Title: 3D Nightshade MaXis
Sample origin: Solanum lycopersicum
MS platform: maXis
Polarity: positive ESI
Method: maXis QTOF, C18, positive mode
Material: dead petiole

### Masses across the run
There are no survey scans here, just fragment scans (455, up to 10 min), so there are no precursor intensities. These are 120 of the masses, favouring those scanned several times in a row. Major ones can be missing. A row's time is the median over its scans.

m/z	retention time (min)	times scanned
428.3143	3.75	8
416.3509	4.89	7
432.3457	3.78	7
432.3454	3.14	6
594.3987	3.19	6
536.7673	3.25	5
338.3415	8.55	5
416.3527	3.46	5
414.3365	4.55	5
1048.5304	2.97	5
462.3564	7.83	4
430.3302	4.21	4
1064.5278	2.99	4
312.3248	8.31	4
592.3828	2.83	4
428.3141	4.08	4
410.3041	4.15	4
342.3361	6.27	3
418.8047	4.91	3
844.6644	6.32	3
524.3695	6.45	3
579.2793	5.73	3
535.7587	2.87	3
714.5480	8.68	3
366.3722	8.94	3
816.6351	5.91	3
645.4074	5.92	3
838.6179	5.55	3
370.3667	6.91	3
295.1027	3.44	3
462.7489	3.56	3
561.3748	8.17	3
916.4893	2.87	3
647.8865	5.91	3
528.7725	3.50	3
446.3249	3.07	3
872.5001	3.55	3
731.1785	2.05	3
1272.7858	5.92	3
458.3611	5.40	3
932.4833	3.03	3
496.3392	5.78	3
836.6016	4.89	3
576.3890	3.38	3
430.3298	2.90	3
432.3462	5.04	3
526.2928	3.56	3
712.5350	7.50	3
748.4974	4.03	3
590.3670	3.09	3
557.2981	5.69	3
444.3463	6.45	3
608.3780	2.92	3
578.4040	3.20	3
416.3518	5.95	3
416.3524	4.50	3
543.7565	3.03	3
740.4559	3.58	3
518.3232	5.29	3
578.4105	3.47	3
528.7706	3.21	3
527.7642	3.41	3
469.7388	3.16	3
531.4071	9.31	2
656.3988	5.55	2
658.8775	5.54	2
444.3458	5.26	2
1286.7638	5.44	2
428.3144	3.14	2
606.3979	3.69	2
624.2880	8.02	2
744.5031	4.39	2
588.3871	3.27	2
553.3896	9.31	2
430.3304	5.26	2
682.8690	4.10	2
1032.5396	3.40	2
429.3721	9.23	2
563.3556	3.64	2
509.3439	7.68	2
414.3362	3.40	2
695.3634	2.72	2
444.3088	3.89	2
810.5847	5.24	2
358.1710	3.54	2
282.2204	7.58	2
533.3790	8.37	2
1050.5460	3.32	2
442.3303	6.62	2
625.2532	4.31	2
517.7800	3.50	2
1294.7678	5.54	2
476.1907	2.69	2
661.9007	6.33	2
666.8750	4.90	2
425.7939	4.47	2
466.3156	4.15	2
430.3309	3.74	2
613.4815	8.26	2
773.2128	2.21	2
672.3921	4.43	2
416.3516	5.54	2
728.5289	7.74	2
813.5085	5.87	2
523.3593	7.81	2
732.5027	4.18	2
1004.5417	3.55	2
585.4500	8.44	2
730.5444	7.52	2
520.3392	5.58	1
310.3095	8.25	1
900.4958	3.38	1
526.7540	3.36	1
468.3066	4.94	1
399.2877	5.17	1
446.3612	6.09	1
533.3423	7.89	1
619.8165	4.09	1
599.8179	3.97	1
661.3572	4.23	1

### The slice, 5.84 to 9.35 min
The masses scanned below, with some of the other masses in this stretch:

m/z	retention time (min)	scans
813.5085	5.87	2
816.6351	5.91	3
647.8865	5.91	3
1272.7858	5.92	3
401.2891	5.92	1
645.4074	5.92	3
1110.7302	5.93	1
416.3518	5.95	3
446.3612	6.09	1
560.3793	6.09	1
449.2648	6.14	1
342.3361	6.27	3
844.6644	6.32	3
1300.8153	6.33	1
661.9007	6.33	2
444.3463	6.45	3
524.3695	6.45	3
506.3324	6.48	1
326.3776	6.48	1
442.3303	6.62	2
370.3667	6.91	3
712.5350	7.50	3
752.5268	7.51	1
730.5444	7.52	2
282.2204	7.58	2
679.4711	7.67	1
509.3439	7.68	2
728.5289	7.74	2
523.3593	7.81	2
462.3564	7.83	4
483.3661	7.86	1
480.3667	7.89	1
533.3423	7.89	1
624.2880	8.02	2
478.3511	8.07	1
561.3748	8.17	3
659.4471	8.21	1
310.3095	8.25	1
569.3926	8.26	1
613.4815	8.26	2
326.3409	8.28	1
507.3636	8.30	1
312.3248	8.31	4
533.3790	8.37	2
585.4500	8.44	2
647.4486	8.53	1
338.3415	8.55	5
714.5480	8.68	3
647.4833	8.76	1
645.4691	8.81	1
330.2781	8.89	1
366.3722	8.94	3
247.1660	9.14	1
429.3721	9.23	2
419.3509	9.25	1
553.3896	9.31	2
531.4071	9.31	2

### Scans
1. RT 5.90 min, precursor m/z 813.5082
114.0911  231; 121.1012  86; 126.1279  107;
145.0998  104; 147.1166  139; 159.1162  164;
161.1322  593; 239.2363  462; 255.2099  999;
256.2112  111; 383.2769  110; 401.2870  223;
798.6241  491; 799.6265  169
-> Small ions: 126.1279 C8H16N+, 121.1012 C9H13+.

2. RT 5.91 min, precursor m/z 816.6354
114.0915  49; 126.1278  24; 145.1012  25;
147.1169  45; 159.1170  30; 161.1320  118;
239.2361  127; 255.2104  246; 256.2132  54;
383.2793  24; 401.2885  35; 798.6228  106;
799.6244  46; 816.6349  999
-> Precursor loses H2O to 798.6228. Small ions: 159.1170 C12H15+, 145.1012 C11H13+, 126.1278 C8H16N+.

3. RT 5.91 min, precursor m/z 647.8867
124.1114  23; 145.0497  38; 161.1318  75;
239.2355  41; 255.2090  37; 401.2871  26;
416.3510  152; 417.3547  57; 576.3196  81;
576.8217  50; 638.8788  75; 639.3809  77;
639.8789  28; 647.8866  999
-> Not annotated.

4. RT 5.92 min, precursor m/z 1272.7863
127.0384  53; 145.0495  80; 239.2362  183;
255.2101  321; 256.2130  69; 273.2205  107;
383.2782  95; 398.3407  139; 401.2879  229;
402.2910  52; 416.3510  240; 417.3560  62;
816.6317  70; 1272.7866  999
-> Likely formula C66H113NO22 ([M+H]+, ion C66H114NO22+).
Peaks: 127.0384 C6H7O3+; 145.0495 C6H9O4+; 239.2362 C16H31O+; 273.2205 C19H29O+; 383.2782 C22H39O5+; 398.3407 C27H44NO+; 401.2879 C22H41O6+; 416.3510 C27H46NO2+; 816.6317 C49H86NO8+; 1272.7866 precursor

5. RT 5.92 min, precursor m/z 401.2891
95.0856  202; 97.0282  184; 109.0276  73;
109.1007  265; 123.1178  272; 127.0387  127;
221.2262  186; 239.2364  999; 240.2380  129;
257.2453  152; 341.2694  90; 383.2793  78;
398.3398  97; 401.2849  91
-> The ion is C22H41O6+.
Peaks: 95.0856 C7H11+; 97.0282 C5H5O2+; 109.0276 C6H5O2+; 109.1007 C8H13+; 123.1178 C9H15+; 127.0387 C6H7O3+; 221.2262 C16H29+; 239.2364 C16H31O+; 257.2453 C16H33O2+; 341.2694 C20H37O4+ loss of C2H4O2; 383.2793 C22H39O5+ loss of H2O; 401.2849 precursor

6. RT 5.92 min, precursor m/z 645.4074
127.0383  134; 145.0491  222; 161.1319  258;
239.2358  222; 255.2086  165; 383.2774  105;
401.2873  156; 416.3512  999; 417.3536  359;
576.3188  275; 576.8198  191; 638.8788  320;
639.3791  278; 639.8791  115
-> Not annotated.

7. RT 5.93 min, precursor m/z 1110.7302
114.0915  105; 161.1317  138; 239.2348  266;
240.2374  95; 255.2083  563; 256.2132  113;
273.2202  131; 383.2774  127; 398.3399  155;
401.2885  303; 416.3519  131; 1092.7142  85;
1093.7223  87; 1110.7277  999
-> Precursor loses H2O to 1092.7142.

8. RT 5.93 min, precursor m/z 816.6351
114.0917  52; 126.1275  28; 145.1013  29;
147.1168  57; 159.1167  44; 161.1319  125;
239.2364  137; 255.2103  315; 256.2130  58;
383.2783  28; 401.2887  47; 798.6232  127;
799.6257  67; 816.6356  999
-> Precursor loses H2O to 798.6232. Small ions: 159.1167 C12H15+, 145.1013 C11H13+, 126.1275 C8H16N+.

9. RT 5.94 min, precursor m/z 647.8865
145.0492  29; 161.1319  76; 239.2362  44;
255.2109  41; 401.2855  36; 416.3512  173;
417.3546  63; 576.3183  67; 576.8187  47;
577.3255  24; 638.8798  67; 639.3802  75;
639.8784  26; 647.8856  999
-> No annotation.

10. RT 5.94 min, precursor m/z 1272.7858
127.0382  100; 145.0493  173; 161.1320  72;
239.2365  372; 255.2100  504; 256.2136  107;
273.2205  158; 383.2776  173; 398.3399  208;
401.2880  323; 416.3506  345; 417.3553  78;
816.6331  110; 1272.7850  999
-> Likely formula C66H113NO22 ([M+H]+, ion C66H114NO22+).
Peaks: 127.0382 C6H7O3+; 145.0493 C6H9O4+; 239.2365 C16H31O+; 273.2205 C19H29O+; 383.2776 C22H39O5+; 398.3399 C27H44NO+; 401.2880 C22H41O6+; 416.3506 C27H46NO2+; 816.6331 C49H86NO8+; 1272.7850 precursor

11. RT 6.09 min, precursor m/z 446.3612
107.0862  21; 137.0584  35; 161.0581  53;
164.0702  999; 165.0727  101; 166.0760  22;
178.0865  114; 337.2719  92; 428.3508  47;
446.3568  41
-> Best ion formula, uncertain: C28H48NO3+.
Peaks: 164.0702 C9H10NO2+; 178.0865 C10H12NO2+; 337.2719 C21H37O3+; 428.3508 C28H46NO2+ loss of H2O

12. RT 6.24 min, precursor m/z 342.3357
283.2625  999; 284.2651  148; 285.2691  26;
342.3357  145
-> [M]+ of C21H44NO2; probably hexadecanoylcholine, CCCCCCCCCCCCCCCC(=O)OCC[N+](C)(C)C or a near isomer.
Peaks: 283.2625 C18H35O2+ loss of C3H9N; 342.3357 precursor

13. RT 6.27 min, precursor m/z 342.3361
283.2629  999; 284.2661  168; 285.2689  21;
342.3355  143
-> [M]+ of C21H44NO2; probably hexadecanoylcholine, CCCCCCCCCCCCCCCC(=O)OCC[N+](C)(C)C or a near isomer.
Peaks: 283.2629 C18H35O2+ loss of C3H9N; 342.3355 precursor

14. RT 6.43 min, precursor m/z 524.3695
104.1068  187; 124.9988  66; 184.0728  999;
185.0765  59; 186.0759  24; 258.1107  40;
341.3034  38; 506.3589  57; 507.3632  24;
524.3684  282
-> Fragments are those of a lysophosphatidylcholine. Mass fits LPC 18:0, C26H54NO7P, as [M+H]+.
Peaks: 104.1068 C5H14NO+; 124.9988 C2H6O4P+; 184.0728 C5H15NO4P+; 506.3589 C26H53NO6P+ loss of H2O; 524.3684 precursor

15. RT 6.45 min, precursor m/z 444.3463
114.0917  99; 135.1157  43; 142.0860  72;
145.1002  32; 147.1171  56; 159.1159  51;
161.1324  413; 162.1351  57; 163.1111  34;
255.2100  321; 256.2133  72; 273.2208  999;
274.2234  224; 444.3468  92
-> The ion is C28H46NO3+.
Peaks: 114.0917 C6H12NO+; 135.1157 C10H15+; 142.0860 C7H12NO2+; 159.1159 C12H15+; 273.2208 C19H29O+; 444.3468 precursor

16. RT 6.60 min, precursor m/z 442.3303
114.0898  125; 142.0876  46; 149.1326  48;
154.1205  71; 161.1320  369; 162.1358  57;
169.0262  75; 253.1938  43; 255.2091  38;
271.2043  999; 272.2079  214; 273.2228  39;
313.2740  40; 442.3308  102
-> The ion is C28H44NO3+. Class: Steroids and steroid derivatives.
Peaks: 149.1326 C11H17+; 253.1938 C19H25+; 271.2043 C19H27O+; 442.3308 precursor

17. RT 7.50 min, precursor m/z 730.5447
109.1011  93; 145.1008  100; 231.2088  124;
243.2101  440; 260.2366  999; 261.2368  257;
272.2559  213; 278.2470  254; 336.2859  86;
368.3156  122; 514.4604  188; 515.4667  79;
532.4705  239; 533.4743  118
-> Probably HexCer 34:2;O4, C40H75NO10, as [M+H]+.
Peaks: 109.1011 C8H13+; 145.1008 C11H13+; 231.2088 C17H27+; 243.2101 C18H27+; 260.2366 C18H30N+; 272.2559 C16H34NO2+; 278.2470 C18H32NO+; 368.3156 C22H42NO3+; 532.4705 C34H62NO3+

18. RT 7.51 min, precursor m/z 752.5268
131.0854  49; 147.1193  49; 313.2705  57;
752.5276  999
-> Elutes with scan 17, and the two masses fit one molecule, C40H75NO10, as [M+H]+ there and [M+Na]+ here. That would make the ion C40H75NNaO10+.

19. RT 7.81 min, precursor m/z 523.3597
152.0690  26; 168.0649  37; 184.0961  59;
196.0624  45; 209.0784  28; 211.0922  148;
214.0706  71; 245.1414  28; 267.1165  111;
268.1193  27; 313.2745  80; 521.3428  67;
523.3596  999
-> The ion is C28H52NaO7+. A better scan would help confirm this.

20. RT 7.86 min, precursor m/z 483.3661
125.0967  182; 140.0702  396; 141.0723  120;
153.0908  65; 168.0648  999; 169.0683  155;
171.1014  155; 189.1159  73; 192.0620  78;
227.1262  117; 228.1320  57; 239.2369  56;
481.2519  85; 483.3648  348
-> Small ions: 125.0967 C8H13O+.

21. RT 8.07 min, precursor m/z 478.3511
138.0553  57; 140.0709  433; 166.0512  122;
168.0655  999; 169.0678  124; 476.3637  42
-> Best ion formula, uncertain: C28H48NO5+.
Structure candidates for C28H47NO5 [M+H]+, most likely first: 25% [(Z)-octadec-9-enyl] N-(2,4,6-trimethoxyphenyl)carbamate, CCCCCCCCC=CCCCCCCCCOC(=O)Nc1c(OC)cc(OC)cc1OC; 75% not listed
Peaks: 138.0553 C7H8NO2+; 140.0709 C7H10NO2+; 168.0655 C8H10NO3+

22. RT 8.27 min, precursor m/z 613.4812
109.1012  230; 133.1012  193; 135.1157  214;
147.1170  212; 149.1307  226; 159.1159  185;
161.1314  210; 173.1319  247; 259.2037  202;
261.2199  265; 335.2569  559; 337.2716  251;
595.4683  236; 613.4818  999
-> Likely formula C39H64O5 ([M+H]+, ion C39H65O5+).
Peaks: 109.1012 C8H13+; 133.1012 C10H13+; 135.1157 C10H15+; 159.1159 C12H15+; 173.1319 C13H17+; 259.2037 C18H27O+; 261.2199 C18H29O+; 335.2569 C21H35O3+; 337.2716 C21H37O3+; 595.4683 C39H63O4+ loss of H2O; 613.4818 precursor

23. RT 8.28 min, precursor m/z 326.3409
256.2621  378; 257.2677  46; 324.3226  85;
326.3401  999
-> Likely formula C21H43NO ([M+H]+, ion C21H44NO+).
Peaks: 256.2621 C16H34NO+ loss of C5H10; 326.3401 precursor

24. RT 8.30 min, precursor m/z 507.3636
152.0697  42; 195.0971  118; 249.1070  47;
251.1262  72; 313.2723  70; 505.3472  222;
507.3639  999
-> Candidate ion formulas, none certain: C25H51N2O8+, score 0.30.

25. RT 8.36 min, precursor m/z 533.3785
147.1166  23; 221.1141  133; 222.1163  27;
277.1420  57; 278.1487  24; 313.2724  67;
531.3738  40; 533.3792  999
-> Candidate ion formulas, none certain: C27H53N2O8+, score 0.10.

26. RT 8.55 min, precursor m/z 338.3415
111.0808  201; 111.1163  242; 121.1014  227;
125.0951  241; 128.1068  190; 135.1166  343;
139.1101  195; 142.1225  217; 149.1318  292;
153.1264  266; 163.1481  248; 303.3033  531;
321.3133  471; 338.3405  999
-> Tentative: FA 22:1 amide (C22H43NO, [M+H]+).
Peaks: 111.1163 C8H15+; 121.1014 C9H13+; 125.0951 C8H13O+; 128.1068 C7H14NO+; 135.1166 C10H15+; 142.1225 C8H16NO+; 149.1318 C11H17+; 153.1264 C10H17O+; 163.1481 C12H19+; 303.3033 C22H39+ loss of H2O + NH3; 321.3133 C22H41O+ loss of NH3; 338.3405 precursor

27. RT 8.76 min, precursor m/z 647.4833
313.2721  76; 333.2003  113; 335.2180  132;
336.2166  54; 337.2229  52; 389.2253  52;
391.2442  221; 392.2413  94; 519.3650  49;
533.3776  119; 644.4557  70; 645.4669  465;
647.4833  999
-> Best ion formula, uncertain: C37H68NaO7+.

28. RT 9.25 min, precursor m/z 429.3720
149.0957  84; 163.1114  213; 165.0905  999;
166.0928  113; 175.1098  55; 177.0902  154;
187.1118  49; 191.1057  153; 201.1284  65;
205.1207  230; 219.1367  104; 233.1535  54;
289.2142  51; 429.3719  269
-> The ion is C29H49O2+.
Peaks: 149.0957 C10H13O+; 163.1114 C11H15O+; 165.0905 C10H13O2+; 177.0902 C11H13O2+; 187.1118 C13H15O+; 191.1057 C12H15O2+; 201.1284 C14H17O+; 205.1207 C13H17O2+; 219.1367 C14H19O2+; 233.1535 C15H21O2+; 289.2142 C19H29O2+; 429.3719 precursor

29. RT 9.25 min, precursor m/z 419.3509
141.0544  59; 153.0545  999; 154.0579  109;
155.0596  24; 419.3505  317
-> Likely formula C27H46O3 ([M+H]+, ion C27H47O3+).
Structure candidates for C27H46O3 [M+H]+, most likely first: 8% CCCCCCCCCCCCCCCCCCCCC1=CC(=O)C=C(OC)C1=O (in silico); 4% COc1c(O)cc(O)cc1CCC(C)CCCC(C)CCCC(C)CCC=C(C)C; 88% not listed
Peaks: 141.0544 C7H9O3+; 153.0545 C8H9O3+; 419.3505 precursor

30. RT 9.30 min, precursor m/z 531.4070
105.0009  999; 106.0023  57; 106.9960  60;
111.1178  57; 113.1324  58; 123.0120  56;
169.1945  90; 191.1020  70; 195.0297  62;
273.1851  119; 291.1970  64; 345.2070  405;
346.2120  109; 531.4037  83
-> Level 3: C30H58O5S | [M+H]+ | CCCCCCCCCCCCOC(=O)CCSCCC(=O)OCCCCCCC(O)CCCCC or isomer Chain, branch and double-bond positions are not determined.
Peaks: 105.0009 C3H5O2S+; 111.1178 C8H15+; 113.1324 C8H17+; 123.0120 C3H7O3S+; 169.1945 C12H25+; 273.1851 C18H25O2+; 345.2070 C18H33O4S+; 531.4037 precursor

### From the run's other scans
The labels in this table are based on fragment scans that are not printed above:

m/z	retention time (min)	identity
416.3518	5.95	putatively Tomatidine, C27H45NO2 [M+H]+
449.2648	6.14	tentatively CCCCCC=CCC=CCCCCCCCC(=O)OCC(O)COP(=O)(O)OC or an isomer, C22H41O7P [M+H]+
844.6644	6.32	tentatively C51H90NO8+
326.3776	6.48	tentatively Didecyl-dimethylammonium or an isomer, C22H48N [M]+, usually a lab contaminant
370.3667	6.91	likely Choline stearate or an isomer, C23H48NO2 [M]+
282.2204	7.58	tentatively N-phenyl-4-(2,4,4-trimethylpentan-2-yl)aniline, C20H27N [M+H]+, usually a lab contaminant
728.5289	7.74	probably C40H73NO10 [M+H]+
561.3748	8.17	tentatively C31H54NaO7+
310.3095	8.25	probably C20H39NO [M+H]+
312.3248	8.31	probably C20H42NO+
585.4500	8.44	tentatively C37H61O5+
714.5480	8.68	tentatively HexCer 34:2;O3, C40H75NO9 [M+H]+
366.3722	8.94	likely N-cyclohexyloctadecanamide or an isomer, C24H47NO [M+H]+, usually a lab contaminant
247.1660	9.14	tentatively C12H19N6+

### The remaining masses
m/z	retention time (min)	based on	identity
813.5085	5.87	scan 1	unknown
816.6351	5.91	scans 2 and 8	unknown
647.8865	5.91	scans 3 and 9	unknown
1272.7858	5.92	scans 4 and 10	probably C66H113NO22 [M+H]+
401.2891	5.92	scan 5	C22H41O6+
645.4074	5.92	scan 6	unknown
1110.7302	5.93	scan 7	unknown
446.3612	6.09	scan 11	tentatively C28H48NO3+
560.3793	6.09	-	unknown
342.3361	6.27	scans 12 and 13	likely hexadecanoylcholine or an isomer, C21H44NO2 [M]+
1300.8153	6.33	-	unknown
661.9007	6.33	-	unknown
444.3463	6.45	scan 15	C28H46NO3+
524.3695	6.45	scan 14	LPC 18:0, C26H54NO7P [M+H]+
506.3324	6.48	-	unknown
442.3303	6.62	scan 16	C28H44NO3+
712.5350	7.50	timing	probably [M+H-H2O]+ of the molecule that gives 730.5444 (likely HexCer 34:2;O4)
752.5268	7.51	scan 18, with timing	probably [M+Na]+ of the molecule that gives 730.5444 (likely HexCer 34:2;O4)
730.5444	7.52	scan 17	likely HexCer 34:2;O4, C40H75NO10 [M+H]+
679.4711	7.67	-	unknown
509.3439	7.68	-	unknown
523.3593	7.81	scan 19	probably C28H52NaO7+
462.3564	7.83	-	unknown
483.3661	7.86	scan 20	unknown
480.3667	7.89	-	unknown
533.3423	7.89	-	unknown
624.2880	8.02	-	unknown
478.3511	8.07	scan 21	tentatively C28H48NO5+
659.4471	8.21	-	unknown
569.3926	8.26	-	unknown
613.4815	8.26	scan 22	probably C39H64O5 [M+H]+
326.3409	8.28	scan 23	probably C21H43NO [M+H]+
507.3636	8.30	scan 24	unknown
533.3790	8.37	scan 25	unknown
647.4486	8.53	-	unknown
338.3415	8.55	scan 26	tentatively FA 22:1 amide or an isomer, C22H43NO [M+H]+, usually a lab contaminant
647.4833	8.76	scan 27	tentatively C37H68NaO7+
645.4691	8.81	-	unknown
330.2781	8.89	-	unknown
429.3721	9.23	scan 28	C29H49O2+
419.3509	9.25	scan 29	probably C27H46O3 [M+H]+
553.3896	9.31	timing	probably [M+Na]+ of the molecule that gives 531.4071 (tentatively CCCCCCCCCCCCOC(=O)CCSCCC(=O)OCCCCCCC(O)CCCCC or an isomer), usually a lab contaminant
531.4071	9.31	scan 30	tentatively CCCCCCCCCCCCOC(=O)CCSCCC(=O)OCCCCCCC(O)CCCCC or an isomer, C30H58O5S [M+H]+, usually a lab contaminant

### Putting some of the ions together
- At 7.52 min, 3 masses probably come from one molecule, likely HexCer 34:2;O4 (C40H75NO10): 730.5444 [M+H]+, 752.5268 [M+Na]+ and 712.5350 [M+H-H2O]+.
- At 9.31 min, 2 masses probably come from one molecule, tentatively CCCCCCCCCCCCOC(=O)CCSCCC(=O)OCCCCCCC(O)CCCCC or an isomer (C30H58O5S), usually a lab contaminant: 531.4071 [M+H]+ and 553.3896 [M+Na]+.